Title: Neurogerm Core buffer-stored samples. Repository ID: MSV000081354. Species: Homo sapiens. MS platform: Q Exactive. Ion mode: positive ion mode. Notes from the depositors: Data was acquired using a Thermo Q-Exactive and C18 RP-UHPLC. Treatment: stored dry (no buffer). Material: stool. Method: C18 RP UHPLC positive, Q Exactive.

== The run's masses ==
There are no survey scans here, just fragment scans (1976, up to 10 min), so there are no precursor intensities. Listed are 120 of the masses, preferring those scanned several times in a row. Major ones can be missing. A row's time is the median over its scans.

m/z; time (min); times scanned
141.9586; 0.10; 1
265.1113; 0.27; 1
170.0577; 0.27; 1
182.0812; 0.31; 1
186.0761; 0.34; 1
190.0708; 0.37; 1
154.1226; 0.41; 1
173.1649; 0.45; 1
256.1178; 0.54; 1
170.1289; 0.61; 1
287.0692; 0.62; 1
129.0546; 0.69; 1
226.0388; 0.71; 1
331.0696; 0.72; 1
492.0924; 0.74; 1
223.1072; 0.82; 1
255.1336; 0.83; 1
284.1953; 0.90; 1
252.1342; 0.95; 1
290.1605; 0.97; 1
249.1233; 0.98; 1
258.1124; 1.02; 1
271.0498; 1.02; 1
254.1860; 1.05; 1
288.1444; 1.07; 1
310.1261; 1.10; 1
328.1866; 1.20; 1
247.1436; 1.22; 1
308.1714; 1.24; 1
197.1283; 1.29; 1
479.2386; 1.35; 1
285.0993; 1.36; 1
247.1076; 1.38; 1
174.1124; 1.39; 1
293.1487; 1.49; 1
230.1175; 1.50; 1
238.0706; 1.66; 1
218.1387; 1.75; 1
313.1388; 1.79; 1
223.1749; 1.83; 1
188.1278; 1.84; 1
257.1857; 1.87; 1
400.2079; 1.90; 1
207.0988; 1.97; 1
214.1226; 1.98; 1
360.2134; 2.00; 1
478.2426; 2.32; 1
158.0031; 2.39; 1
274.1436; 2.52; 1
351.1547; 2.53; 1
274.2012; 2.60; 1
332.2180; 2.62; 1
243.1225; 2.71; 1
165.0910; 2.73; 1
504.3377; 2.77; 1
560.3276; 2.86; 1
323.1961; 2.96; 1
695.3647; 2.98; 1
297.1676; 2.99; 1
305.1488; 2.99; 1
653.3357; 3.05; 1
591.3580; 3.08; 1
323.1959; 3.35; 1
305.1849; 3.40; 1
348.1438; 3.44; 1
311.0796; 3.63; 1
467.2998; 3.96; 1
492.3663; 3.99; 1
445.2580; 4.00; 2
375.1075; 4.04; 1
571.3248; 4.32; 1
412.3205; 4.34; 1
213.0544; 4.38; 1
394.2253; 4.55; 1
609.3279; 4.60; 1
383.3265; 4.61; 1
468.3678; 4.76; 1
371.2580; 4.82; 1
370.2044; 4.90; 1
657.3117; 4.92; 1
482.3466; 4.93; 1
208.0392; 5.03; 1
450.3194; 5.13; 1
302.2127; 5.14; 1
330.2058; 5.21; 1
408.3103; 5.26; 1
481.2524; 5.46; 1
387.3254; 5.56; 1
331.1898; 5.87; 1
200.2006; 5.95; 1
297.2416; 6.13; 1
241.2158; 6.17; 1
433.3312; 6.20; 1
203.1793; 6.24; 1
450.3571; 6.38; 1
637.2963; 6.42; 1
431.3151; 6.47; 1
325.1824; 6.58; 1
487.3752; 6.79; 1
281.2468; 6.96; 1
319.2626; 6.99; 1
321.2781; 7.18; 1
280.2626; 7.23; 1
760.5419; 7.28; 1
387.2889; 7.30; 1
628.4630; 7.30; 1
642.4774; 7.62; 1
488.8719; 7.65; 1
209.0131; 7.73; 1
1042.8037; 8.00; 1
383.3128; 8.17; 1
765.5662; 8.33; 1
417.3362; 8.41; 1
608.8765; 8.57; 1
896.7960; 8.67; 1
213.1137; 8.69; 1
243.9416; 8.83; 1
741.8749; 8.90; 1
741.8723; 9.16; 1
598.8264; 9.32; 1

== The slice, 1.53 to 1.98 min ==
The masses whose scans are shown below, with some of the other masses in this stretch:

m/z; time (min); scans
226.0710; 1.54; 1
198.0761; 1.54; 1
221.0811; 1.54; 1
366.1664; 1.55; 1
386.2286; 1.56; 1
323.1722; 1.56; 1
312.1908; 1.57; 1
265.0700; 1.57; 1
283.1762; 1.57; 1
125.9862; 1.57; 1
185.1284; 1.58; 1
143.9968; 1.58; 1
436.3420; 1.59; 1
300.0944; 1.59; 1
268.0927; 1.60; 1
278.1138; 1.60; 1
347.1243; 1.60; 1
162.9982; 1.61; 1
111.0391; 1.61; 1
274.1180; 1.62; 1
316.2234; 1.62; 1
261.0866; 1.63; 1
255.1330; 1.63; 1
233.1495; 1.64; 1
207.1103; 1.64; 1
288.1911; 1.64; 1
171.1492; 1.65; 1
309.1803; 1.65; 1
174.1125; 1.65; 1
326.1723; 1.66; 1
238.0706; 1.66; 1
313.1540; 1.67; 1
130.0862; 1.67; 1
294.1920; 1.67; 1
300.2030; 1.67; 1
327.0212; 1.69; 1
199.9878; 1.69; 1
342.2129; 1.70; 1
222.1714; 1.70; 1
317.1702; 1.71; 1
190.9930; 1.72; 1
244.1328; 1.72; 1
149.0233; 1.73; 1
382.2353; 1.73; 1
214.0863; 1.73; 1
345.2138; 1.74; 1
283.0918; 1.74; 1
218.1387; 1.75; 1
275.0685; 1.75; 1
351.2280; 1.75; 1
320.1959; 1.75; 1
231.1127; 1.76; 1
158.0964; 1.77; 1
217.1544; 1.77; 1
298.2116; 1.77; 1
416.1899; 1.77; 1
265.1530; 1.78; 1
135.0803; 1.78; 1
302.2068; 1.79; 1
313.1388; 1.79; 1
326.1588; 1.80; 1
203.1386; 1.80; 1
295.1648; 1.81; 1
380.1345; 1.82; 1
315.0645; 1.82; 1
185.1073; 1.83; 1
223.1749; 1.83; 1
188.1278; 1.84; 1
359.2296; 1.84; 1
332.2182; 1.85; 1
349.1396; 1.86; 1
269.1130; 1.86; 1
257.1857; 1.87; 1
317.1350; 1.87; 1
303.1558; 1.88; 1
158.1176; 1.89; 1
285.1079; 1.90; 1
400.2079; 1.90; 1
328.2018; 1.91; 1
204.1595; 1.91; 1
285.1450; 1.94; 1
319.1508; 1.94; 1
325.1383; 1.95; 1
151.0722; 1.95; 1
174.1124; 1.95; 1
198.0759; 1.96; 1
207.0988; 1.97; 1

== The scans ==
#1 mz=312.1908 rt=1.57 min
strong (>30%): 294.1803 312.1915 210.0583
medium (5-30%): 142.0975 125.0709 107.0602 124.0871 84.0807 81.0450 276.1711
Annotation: Ion C15H26N3O4+, likely [M+H]+ of C15H25N3O4; structure open. Confidence 0.86.
Ranked candidates for C15H25N3O4 [M+H]+: O=C(O)CCCCCCCC(=O)NC(CO)Cc1cnc[nH]1 (in silico) (22%); none of these (78%)
Annotated peaks: 81.0450 = C4H5N2+; 84.0807 = C5H10N+; 107.0602 = C6H7N2+; 124.0871 = C6H10N3+; 125.0709 = C6H9N2O+; 142.0975 = C6H12N3O+; 276.1711 = C15H22N3O2+; 294.1803 = C15H24N3O3+; 312.1915 = C15H26N3O4+ (precursor)

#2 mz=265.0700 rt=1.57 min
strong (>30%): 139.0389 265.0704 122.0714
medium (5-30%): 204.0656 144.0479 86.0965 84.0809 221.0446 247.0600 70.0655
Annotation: By mass alone: 86.0965 C5H12N+, 84.0809 C5H10N+, 70.0655 C4H8N+.

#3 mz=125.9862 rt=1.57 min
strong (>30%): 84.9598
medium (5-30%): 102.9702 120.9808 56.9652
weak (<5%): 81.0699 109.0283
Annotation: Likely calcium adduct ion: CaC3H4NO2+. Confidence 0.65.

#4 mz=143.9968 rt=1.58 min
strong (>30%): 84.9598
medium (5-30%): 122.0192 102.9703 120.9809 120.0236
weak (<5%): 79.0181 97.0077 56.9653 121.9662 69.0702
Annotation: Likely inorganic or metal-containing ion. A better scan would help confirm this. Confidence 0.78.

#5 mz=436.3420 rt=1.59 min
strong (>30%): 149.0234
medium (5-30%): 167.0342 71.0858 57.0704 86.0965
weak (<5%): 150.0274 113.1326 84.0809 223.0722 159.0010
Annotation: Ion C26H46NO4+, likely [M+NH4]+ of C26H42O4; structure open. Confidence 0.91. Class: Benzene and substituted derivatives.
Ranked candidates for C26H42O4 [M+NH4]+: Dinonyl phthalate, CCCCCCCCCOC(=O)c1ccccc1C(=O)OCCCCCCCCC (11%); Octyl decyl phthalate, CCCCCCCCCCOC(=O)c1ccccc1C(=O)OCCCCCCCC (5%); 1-O-heptyl 2-O-undecyl benzene-1,2-dicarboxylate, CCCCCCCCCCCOC(=O)c1ccccc1C(=O)OCCCCCCC (4%); bis(2-ethylheptyl) benzene-1,2-dicarboxylate, CCCCCC(CC)COC(=O)c1ccccc1C(=O)OCC(CC)CCCCC (3%); none of these (77%)
Annotated peaks: 57.0704 = C4H9+; 71.0858 = C5H11+; 113.1326 = C8H17+; 149.0234 = C8H5O3+; 167.0342 = C8H7O4+

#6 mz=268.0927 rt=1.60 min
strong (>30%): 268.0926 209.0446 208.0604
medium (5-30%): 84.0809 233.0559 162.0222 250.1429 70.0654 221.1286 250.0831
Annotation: Ion C11H14N3O5+, likely [M+H]+ of C11H13N3O5; structure open. Confidence 0.73.
Annotated peaks: 70.0654 = C4H8N+; 84.0809 = C5H10N+; 208.0604 = C10H10NO4+; 209.0446 = C10H9O5+; 233.0559 = C11H9N2O4+; 250.0831 = C11H12N3O4+; 268.0926 = C11H14N3O5+ (precursor)

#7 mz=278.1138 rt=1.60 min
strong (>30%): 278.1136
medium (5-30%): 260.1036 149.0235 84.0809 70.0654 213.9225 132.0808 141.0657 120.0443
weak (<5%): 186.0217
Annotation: Best ion formula, uncertain: C13H16N3O4+. Confidence 0.59.
Annotated peaks: 70.0654 = C4H8N+; 84.0809 = C5H10N+; 120.0443 = C7H6NO+; 132.0808 = C9H10N+; 141.0657 = C6H9N2O2+; 149.0235 = C8H5O3+; 260.1036 = C13H14N3O3+; 278.1136 = C13H16N3O4+ (precursor)

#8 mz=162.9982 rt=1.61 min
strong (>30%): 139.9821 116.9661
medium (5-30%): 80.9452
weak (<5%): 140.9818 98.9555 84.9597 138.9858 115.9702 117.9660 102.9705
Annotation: Likely inorganic or metal-containing ion. Confidence 0.80.

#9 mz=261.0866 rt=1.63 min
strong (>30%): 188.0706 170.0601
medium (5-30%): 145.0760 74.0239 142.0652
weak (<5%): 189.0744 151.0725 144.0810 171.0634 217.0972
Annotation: Likely O=C(O)C1Cc2c([nH]c3ccccc23)C(C(=O)O)N1 (C13H12N2O4, [M+H]+). Confidence 0.72.
Ranked candidates for C13H12N2O4 [M+H]+: O=C(O)C1Cc2c([nH]c3ccccc23)C(C(=O)O)N1 (72%); none of these (28%)
Annotated peaks: 74.0239 = C2H4NO2+; 142.0652 = C10H8N+; 145.0760 = C9H9N2+; 170.0601 = C11H8NO+; 188.0706 = C11H10NO2+

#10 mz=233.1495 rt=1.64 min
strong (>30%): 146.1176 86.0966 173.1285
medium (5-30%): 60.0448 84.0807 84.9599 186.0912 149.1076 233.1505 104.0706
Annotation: Ion C10H21N2O4+, likely [M+H]+ of C10H20N2O4; structure open. Confidence 0.95. Class: Carboxylic acids and derivatives.
Ranked candidates for C10H20N2O4 [M+H]+: CCC(C)C(NC(=O)C(N)CO)C(=O)OC (in silico) (12%); none of these (88%)
Annotated peaks: 60.0448 = C2H6NO+; 84.0807 = C5H10N+; 86.0966 = C5H12N+; 104.0706 = C4H10NO2+; 146.1176 = C7H16NO2+; 149.1076 = C9H13N2+; 173.1285 = C8H17N2O2+; 233.1505 = C10H21N2O4+ (precursor)

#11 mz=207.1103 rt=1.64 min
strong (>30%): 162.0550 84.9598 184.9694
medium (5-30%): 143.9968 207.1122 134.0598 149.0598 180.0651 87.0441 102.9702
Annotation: The ion is C9H16N2NaO2+. Another ion of the same compound would help confirm this. Much of the strong signal is not assigned to this ion.

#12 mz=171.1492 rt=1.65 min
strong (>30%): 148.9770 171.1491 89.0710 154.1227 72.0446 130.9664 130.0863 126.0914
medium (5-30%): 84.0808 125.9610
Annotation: Best ion formula, uncertain: C9H19N2O+.

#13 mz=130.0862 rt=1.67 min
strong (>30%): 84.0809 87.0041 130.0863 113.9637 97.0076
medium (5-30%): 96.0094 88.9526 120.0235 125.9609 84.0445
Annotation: Ion C6H12NO2+, likely [M+H]+ of C6H11NO2; structure open.

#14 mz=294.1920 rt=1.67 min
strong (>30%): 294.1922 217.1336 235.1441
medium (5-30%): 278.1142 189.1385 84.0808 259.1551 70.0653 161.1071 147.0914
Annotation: Losses from the precursor: H2O + NH3 to 259.1551. By mass alone: 161.1071 C10H13N2+, 147.0914 C9H11N2+, 84.0808 C5H10N+, 70.0653 C4H8N+. Often a marker: 84.0808 (lysine or pipecolate immonium), 70.0653 (proline immonium); isomers are possible.

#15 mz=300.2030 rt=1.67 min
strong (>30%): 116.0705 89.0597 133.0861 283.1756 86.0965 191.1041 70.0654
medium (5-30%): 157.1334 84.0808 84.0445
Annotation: The ion is C12H30NO7+. Confidence 1.00. Class: Organooxygen compounds.
Annotated peaks: 89.0597 = C4H9O2+; 133.0861 = C6H13O3+; 283.1756 = C12H27O7+

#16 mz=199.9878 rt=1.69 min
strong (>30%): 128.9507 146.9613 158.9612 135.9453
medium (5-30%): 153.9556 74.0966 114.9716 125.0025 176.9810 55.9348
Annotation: Likely inorganic or metal-containing ion. Confidence 0.80.

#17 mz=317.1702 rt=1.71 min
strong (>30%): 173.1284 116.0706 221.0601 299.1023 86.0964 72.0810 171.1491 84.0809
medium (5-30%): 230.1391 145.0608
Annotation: Best ion formula, uncertain: C14H25N2O6+. Confidence 0.82.
Annotated peaks: 72.0810 = C4H10N+; 84.0809 = C5H10N+; 86.0964 = C5H12N+; 116.0706 = C5H10NO2+; 145.0608 = C5H9N2O3+; 171.1491 = C9H19N2O+; 173.1284 = C8H17N2O2+; 230.1391 = C11H20NO4+

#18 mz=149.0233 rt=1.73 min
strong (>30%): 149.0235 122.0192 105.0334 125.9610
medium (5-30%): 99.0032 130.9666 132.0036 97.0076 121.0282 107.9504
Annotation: Best ion formula, uncertain: C8H5O3+. This spectrum alone may not be enough to confirm it.

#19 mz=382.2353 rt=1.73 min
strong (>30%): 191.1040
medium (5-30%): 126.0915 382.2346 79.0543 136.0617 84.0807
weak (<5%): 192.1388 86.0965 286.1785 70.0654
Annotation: By mass alone: 126.0915 C7H12NO+, 84.0807 C5H10N+, 79.0543 C6H7+.

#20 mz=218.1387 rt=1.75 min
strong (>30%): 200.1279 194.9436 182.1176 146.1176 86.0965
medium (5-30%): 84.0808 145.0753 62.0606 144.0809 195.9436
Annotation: The ion is C10H20NO4+. Confidence 0.99.
Annotated peaks: 62.0606 = C2H8NO+; 84.0808 = C5H10N+; 86.0965 = C5H12N+; 146.1176 = C7H16NO2+; 182.1176 = C10H16NO2+; 200.1279 = C10H18NO3+

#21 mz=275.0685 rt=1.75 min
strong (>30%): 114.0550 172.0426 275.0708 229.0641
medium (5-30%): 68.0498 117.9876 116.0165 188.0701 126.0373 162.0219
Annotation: Ion C10H15N2O5S+, likely [M+H]+ of C10H14N2O5S; structure open. Confidence 0.80. Class: Carboxylic acids and derivatives.
Annotated peaks: 68.0498 = C4H6N+; 114.0550 = C5H8NO2+; 116.0165 = C4H6NOS+; 126.0373 = C6H8NS+; 162.0219 = C5H8NO3S+; 172.0426 = C7H10NO2S+; 229.0641 = C9H13N2O3S+; 275.0708 = C10H15N2O5S+ (precursor)

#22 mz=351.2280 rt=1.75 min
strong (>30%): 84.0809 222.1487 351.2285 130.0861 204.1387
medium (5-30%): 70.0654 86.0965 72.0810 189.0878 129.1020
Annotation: Formula candidates: C19H31N2O4+, score 0.86. Top candidate: [M+H]+ of C19H30N2O4. Under C19H31N2O4+: fragments: 222.1487 C13H20NO2+, 204.1387 C13H18NO+, 189.0878 C7H13N2O4+, 130.0861 C6H12NO2+, 129.1020 C6H13N2O+, 86.0965 C5H12N+, 84.0809 C5H10N+, 72.0810 C4H10N+, 70.0654 C4H8N+.

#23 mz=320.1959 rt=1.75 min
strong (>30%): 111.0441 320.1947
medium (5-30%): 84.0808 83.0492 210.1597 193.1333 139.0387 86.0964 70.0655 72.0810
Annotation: Best ion formula, uncertain: C15H27N3NaO3+. Another ion of the same compound would help confirm this. Confidence 0.67.
Annotated peaks: 70.0655 = C4H8N+; 72.0810 = C4H10N+; 83.0492 = C5H7O+; 84.0808 = C5H10N+; 86.0964 = C5H12N+; 111.0441 = C6H7O2+; 139.0387 = C7H7O3+; 193.1333 = C11H17N2O+; 210.1597 = C11H20N3O+; 320.1947 = C15H27N3NaO3+ (precursor)

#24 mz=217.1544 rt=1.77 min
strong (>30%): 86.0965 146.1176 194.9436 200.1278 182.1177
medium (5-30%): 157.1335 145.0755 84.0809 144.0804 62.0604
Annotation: Ion C10H21N2O3+, likely [M+H]+ of C10H20N2O3; structure open. Confidence 0.88. Class: Carboxylic acids and derivatives.
Annotated peaks: 62.0604 = C2H8NO+; 84.0809 = C5H10N+; 86.0965 = C5H12N+; 146.1176 = C7H16NO2+; 157.1335 = C8H17N2O+; 182.1177 = C10H16NO2+; 200.1278 = C10H18NO3+

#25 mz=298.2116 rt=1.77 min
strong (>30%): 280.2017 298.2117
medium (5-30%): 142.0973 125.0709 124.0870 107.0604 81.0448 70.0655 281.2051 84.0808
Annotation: Ion C15H28N3O3+, likely [M+H]+ of C15H27N3O3; structure open. Confidence 0.71.
Annotated peaks: 70.0655 = C4H8N+; 81.0448 = C4H5N2+; 84.0808 = C5H10N+; 107.0604 = C6H7N2+; 124.0870 = C6H10N3+; 125.0709 = C6H9N2O+; 142.0973 = C6H12N3O+; 280.2017 = C15H26N3O2+; 298.2117 = C15H28N3O3+ (precursor)

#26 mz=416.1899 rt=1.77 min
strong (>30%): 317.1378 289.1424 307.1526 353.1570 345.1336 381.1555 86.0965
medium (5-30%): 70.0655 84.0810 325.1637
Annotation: The ion is C19H30NO9+. Confidence 0.99.
Annotated peaks: 289.1424 = C17H21O4+; 307.1526 = C17H23O5+; 317.1378 = C18H21O5+; 325.1637 = C17H25O6+; 345.1336 = C19H21O6+; 381.1555 = C19H25O8+

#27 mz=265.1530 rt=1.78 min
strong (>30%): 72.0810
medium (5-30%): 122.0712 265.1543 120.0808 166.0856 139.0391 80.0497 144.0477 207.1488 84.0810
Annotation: C14H20N2O3, [M+H]+: Valylphenylalanine or an isomer (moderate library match). CC(C)C(N)C(=O)NC(Cc1ccccc1)C(=O)O. (Organic acids and derivatives / Carboxylic acids and derivatives).
Annotated peaks: 72.0810 = C4H10N+; 84.0810 = C5H10N+; 120.0808 = C8H10N+; 166.0856 = C9H12NO2+; 265.1543 = C14H21N2O3+ (precursor)

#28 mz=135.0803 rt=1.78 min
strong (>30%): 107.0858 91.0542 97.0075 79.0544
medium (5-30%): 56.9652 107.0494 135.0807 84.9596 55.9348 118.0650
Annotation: The ion is C9H11O+. Confidence 1.00.
Annotated peaks: 79.0544 = C6H7+; 91.0542 = C7H7+; 107.0494 = C7H7O+; 107.0858 = C8H11+; 135.0807 = C9H11O+ (precursor)

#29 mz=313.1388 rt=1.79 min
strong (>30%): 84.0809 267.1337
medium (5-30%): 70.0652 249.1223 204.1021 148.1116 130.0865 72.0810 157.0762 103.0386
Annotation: The ion is C14H21N2O6+. Confidence 0.96.
Annotated peaks: 70.0652 = C4H8N+; 72.0810 = C4H10N+; 84.0809 = C5H10N+; 103.0386 = C4H7O3+; 130.0865 = C6H12NO2+; 148.1116 = C10H14N+; 157.0762 = C10H9N2+; 204.1021 = C12H14NO2+; 249.1223 = C13H17N2O3+; 267.1337 = C13H19N2O4+

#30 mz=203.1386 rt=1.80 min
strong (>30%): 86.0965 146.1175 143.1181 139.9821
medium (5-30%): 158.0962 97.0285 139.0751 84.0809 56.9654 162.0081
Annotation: Ion C9H19N2O3+, likely [M+H]+ of C9H18N2O3; structure open. Confidence 0.88. Class: Carboxylic acids and derivatives.
Annotated peaks: 84.0809 = C5H10N+; 86.0965 = C5H12N+; 97.0285 = C5H5O2+; 139.0751 = C8H11O2+; 143.1181 = C7H15N2O+; 146.1175 = C7H16NO2+

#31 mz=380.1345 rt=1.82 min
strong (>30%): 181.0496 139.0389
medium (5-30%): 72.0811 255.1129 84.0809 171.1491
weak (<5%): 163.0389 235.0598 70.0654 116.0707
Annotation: Ion C18H22NO8+, likely [M+NH4]+ of C18H18O8; structure open. Confidence 0.95.
Annotated peaks: 139.0389 = C7H7O3+; 181.0496 = C9H9O4+

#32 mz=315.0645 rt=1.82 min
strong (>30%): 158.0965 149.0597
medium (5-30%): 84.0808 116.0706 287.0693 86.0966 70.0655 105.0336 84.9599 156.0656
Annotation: Losses from the precursor: CO to 287.0693. Formula candidates: C12H15N2O6S+, score 0.62; C15H12ClN4O2+, score 0.13. Top candidate: [M+H]+ of C12H14N2O6S. Under C12H15N2O6S+: assigned ions: 287.0693 C11H15N2O5S+, 158.0965 C11H12N+, 156.0656 C7H10NO3+, 149.0597 C9H9O2+, 116.0706 C5H10NO2+, 105.0336 C7H5O+, 84.0808 C5H10N+, 70.0655 C4H8N+.

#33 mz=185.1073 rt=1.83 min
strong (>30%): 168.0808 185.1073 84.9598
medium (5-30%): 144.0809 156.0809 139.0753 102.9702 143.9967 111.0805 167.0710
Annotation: Best ion formula, uncertain: C12H13N2+. Possibly formed in the source. Confidence 0.64.
Annotated peaks: 144.0809 = C10H10N+; 156.0809 = C11H10N+; 168.0808 = C12H10N+; 185.1073 = C12H13N2+ (precursor)

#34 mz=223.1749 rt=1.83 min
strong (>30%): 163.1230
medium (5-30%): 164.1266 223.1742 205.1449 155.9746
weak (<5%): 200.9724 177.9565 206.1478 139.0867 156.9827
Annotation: The ion is C11H20N5+. The selected precursor is its M+1 isotope peak. Confidence 0.95.

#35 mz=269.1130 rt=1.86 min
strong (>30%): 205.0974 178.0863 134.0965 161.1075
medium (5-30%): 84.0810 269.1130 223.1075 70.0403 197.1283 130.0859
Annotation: Ion C12H17N2O5+, likely [M+H]+ of C12H16N2O5; structure open. Confidence 0.98. Class: Carboxylic acids and derivatives.
Ranked candidates for C12H16N2O5 [M+H]+: NC(CCCCn1c(C=O)ccc1C(=O)O)C(=O)O (in silico) (18%); none of these (82%)
Annotated peaks: 84.0810 = C5H10N+; 130.0859 = C6H12NO2+; 134.0965 = C9H12N+; 161.1075 = C10H13N2+; 178.0863 = C10H12NO2+; 197.1283 = C10H17N2O2+; 205.0974 = C11H13N2O2+; 223.1075 = C11H15N2O3+; 269.1130 = C12H17N2O5+ (precursor)

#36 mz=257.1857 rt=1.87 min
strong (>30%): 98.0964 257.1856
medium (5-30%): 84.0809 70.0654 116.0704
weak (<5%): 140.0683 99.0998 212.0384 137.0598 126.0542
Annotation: Ion C13H25N2O3+, likely [M+H]+ of C13H24N2O3; structure open. Confidence 0.96. Class: Carboxylic acids and derivatives.
Annotated peaks: 70.0654 = C4H8N+; 84.0809 = C5H10N+; 98.0964 = C6H12N+; 116.0704 = C5H10NO2+; 257.1856 = C13H25N2O3+ (precursor)

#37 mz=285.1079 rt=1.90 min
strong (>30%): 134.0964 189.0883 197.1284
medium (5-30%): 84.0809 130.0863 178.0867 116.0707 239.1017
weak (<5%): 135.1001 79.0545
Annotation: By mass alone: 130.0863 C6H12NO2+, 116.0707 C5H10NO2+, 84.0809 C5H10N+. Often a marker: 84.0809 (lysine or pipecolate immonium); isomers are possible.

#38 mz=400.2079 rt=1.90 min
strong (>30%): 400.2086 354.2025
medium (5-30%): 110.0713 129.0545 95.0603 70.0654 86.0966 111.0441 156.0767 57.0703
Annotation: Best ion formula, uncertain: C18H30N3O7+. Another ion of the same compound would help confirm this. Confidence 0.67.
Annotated peaks: 57.0703 = C4H9+; 70.0654 = C4H8N+; 86.0966 = C5H12N+; 95.0603 = C5H7N2+; 110.0713 = C5H8N3+; 111.0441 = C6H7O2+; 129.0545 = C6H9O3+; 156.0767 = C6H10N3O2+; 354.2025 = C17H28N3O5+; 400.2086 = C18H30N3O7+ (precursor)

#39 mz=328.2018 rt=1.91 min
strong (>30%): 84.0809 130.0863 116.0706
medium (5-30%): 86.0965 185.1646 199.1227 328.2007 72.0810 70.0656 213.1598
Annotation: Formula candidates: C19H26N3O2+, score 0.63. Top candidate: [M+H]+ of C19H25N3O2. Under C19H26N3O2+: assigned ions: 213.1598 C11H21N2O2+, 199.1227 C13H15N2+, 185.1646 C10H21N2O+, 130.0863 C6H12NO2+, 116.0706 C5H10NO2+, 86.0965 C5H12N+, 84.0809 C5H10N+, 72.0810 C4H10N+, 70.0656 C4H8N+.

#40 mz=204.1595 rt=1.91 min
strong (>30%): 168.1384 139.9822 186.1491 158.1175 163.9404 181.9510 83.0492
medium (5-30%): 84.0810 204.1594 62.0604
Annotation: The ion is C10H22NO3+. Confidence 0.99.
Annotated peaks: 62.0604 = C2H8NO+; 83.0492 = C5H7O+; 84.0810 = C5H10N+; 158.1175 = C8H16NO2+; 168.1384 = C10H18NO+; 186.1491 = C10H20NO2+; 204.1594 = C10H22NO3+ (precursor)

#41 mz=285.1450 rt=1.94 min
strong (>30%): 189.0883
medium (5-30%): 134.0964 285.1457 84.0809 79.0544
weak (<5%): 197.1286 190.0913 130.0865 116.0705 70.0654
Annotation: Best ion formula, uncertain: C14H17N6O+. Confidence 0.51. Class: Nucleoside and nucleotide analogues.
Ranked candidates for C14H16N6O [M+H]+: Nc1nc(NC2C=C2)c2ncn(C3C=CC(CO)C3)c2n1 (in silico) (13%); none of these (87%)
Annotated peaks: 79.0544 = C6H7+; 84.0809 = C5H10N+; 134.0964 = C9H12N+; 189.0883 = C8H9N6+; 285.1457 = C14H17N6O+ (precursor)

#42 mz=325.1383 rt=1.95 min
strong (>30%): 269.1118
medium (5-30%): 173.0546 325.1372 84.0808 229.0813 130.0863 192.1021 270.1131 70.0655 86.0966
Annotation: Ion C14H18N6NaO2+, likely [M+Na]+ of C14H18N6O2; structure open. Another ion of the same compound would help confirm this. Confidence 0.72.
Annotated peaks: 70.0655 = C4H8N+; 84.0808 = C5H10N+; 86.0966 = C5H12N+; 130.0863 = C6H12NO2+; 192.1021 = C11H14NO2+; 229.0813 = C8H10N6NaO+; 269.1118 = C11H14N6NaO+; 325.1372 = C14H18N6NaO2+ (precursor)

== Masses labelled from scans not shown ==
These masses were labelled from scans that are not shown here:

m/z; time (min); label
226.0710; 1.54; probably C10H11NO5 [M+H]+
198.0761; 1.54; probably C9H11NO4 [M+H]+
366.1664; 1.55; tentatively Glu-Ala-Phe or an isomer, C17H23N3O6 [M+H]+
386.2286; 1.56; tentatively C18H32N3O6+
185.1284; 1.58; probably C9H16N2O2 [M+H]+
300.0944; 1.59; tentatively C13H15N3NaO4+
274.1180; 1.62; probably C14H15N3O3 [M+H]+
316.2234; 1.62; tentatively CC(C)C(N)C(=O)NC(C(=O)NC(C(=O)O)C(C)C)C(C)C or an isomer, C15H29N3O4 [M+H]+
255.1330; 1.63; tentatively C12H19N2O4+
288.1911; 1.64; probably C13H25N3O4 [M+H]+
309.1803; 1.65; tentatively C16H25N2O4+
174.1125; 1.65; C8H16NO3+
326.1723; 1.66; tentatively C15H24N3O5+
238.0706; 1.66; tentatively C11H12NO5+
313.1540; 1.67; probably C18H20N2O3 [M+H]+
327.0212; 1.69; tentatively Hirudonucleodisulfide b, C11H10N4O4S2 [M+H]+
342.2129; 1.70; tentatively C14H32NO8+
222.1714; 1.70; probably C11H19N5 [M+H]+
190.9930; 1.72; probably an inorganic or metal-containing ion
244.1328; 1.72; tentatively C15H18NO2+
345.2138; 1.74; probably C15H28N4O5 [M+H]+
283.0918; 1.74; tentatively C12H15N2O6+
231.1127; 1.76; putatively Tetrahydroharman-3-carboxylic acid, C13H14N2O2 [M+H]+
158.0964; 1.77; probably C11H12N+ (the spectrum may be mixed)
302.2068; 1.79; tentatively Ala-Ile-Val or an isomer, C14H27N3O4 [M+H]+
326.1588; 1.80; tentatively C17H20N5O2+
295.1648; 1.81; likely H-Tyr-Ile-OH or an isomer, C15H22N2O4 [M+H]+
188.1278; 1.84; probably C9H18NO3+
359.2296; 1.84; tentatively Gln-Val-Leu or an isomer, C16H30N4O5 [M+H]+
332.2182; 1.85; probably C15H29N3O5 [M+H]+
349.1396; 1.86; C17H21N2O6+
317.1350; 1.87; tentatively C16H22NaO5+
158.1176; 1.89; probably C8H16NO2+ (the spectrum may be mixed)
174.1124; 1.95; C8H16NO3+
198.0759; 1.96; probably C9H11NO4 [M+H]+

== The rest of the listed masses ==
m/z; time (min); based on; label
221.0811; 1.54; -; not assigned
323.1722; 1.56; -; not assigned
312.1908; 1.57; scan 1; probably C15H25N3O4 [M+H]+
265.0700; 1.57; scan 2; not assigned
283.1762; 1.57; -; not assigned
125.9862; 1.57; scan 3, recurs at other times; probably a calcium adduct ion (perhaps background, or a peak's tail)
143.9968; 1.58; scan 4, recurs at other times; probably an inorganic or metal-containing ion (perhaps background, or a peak's tail)
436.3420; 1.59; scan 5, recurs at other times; probably C26H42O4 [M+NH4]+ (perhaps background, or a peak's tail)
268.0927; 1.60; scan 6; probably C11H13N3O5 [M+H]+
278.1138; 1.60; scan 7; tentatively C13H16N3O4+
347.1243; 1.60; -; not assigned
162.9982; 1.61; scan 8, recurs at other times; probably an inorganic or metal-containing ion (perhaps background, or a peak's tail)
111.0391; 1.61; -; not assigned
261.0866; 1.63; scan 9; likely O=C(O)C1Cc2c([nH]c3ccccc23)C(C(=O)O)N1, C13H12N2O4 [M+H]+
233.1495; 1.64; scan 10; probably C10H20N2O4 [M+H]+
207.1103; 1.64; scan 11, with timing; probably [M+Na]+ of the molecule that gives 185.1284 (C9H16N2O2)
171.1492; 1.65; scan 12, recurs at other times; tentatively C9H19N2O+ (perhaps background, or a peak's tail)
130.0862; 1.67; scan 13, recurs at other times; probably C6H11NO2 [M+H]+ (perhaps background, or a peak's tail)
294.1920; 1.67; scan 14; not assigned
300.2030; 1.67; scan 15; C12H30NO7+
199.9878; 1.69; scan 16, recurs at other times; probably an inorganic or metal-containing ion (perhaps background, or a peak's tail)
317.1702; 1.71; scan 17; tentatively C14H25N2O6+
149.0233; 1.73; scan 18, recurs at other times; tentatively C8H5O3+ (perhaps background, or a peak's tail)
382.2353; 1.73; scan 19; not assigned
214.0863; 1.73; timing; probably [M+H-NH3]+ of the molecule that gives 231.1127 (putatively Tetrahydroharman-3-carboxylic acid)
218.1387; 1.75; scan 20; C10H20NO4+
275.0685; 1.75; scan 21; probably C10H14N2O5S [M+H]+
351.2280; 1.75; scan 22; not assigned
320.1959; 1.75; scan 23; tentatively C15H27N3NaO3+
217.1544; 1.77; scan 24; probably C10H20N2O3 [M+H]+
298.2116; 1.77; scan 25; probably C15H27N3O3 [M+H]+
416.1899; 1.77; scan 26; C19H30NO9+
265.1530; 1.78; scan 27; tentatively Valylphenylalanine or an isomer, C14H20N2O3 [M+H]+
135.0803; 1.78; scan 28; C9H11O+
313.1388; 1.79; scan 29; C14H21N2O6+
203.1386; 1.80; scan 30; probably C9H18N2O3 [M+H]+
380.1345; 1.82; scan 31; probably C18H18O8 [M+NH4]+
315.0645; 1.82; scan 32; not assigned
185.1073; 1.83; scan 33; tentatively C12H13N2+
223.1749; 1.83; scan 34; perhaps an isotope peak of C11H20N5+
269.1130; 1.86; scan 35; probably C12H16N2O5 [M+H]+
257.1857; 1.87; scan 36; probably C13H24N2O3 [M+H]+
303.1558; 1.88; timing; probably [M+H]+ of the molecule that gives 325.1383 (C14H18N6O2)
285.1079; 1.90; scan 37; not assigned
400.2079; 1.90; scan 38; tentatively C18H30N3O7+
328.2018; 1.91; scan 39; not assigned
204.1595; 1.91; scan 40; C10H22NO3+
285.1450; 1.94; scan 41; tentatively C14H17N6O+
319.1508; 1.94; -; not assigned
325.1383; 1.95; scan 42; probably C14H18N6O2 [M+Na]+
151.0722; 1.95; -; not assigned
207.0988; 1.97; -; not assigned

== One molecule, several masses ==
- At 1.58 min, 2 masses probably come from one molecule, C9H16N2O2: 185.1284 [M+H]+ and 207.1103 [M+Na]+.
- At 1.76 min, 2 masses probably come from one molecule, putatively Tetrahydroharman-3-carboxylic acid (C13H14N2O2): 231.1127 [M+H]+ and 214.0863 [M+H-NH3]+.
- At 1.95 min, 2 masses probably come from one molecule, C14H18N6O2: 325.1383 [M+Na]+ and 303.1558 [M+H]+.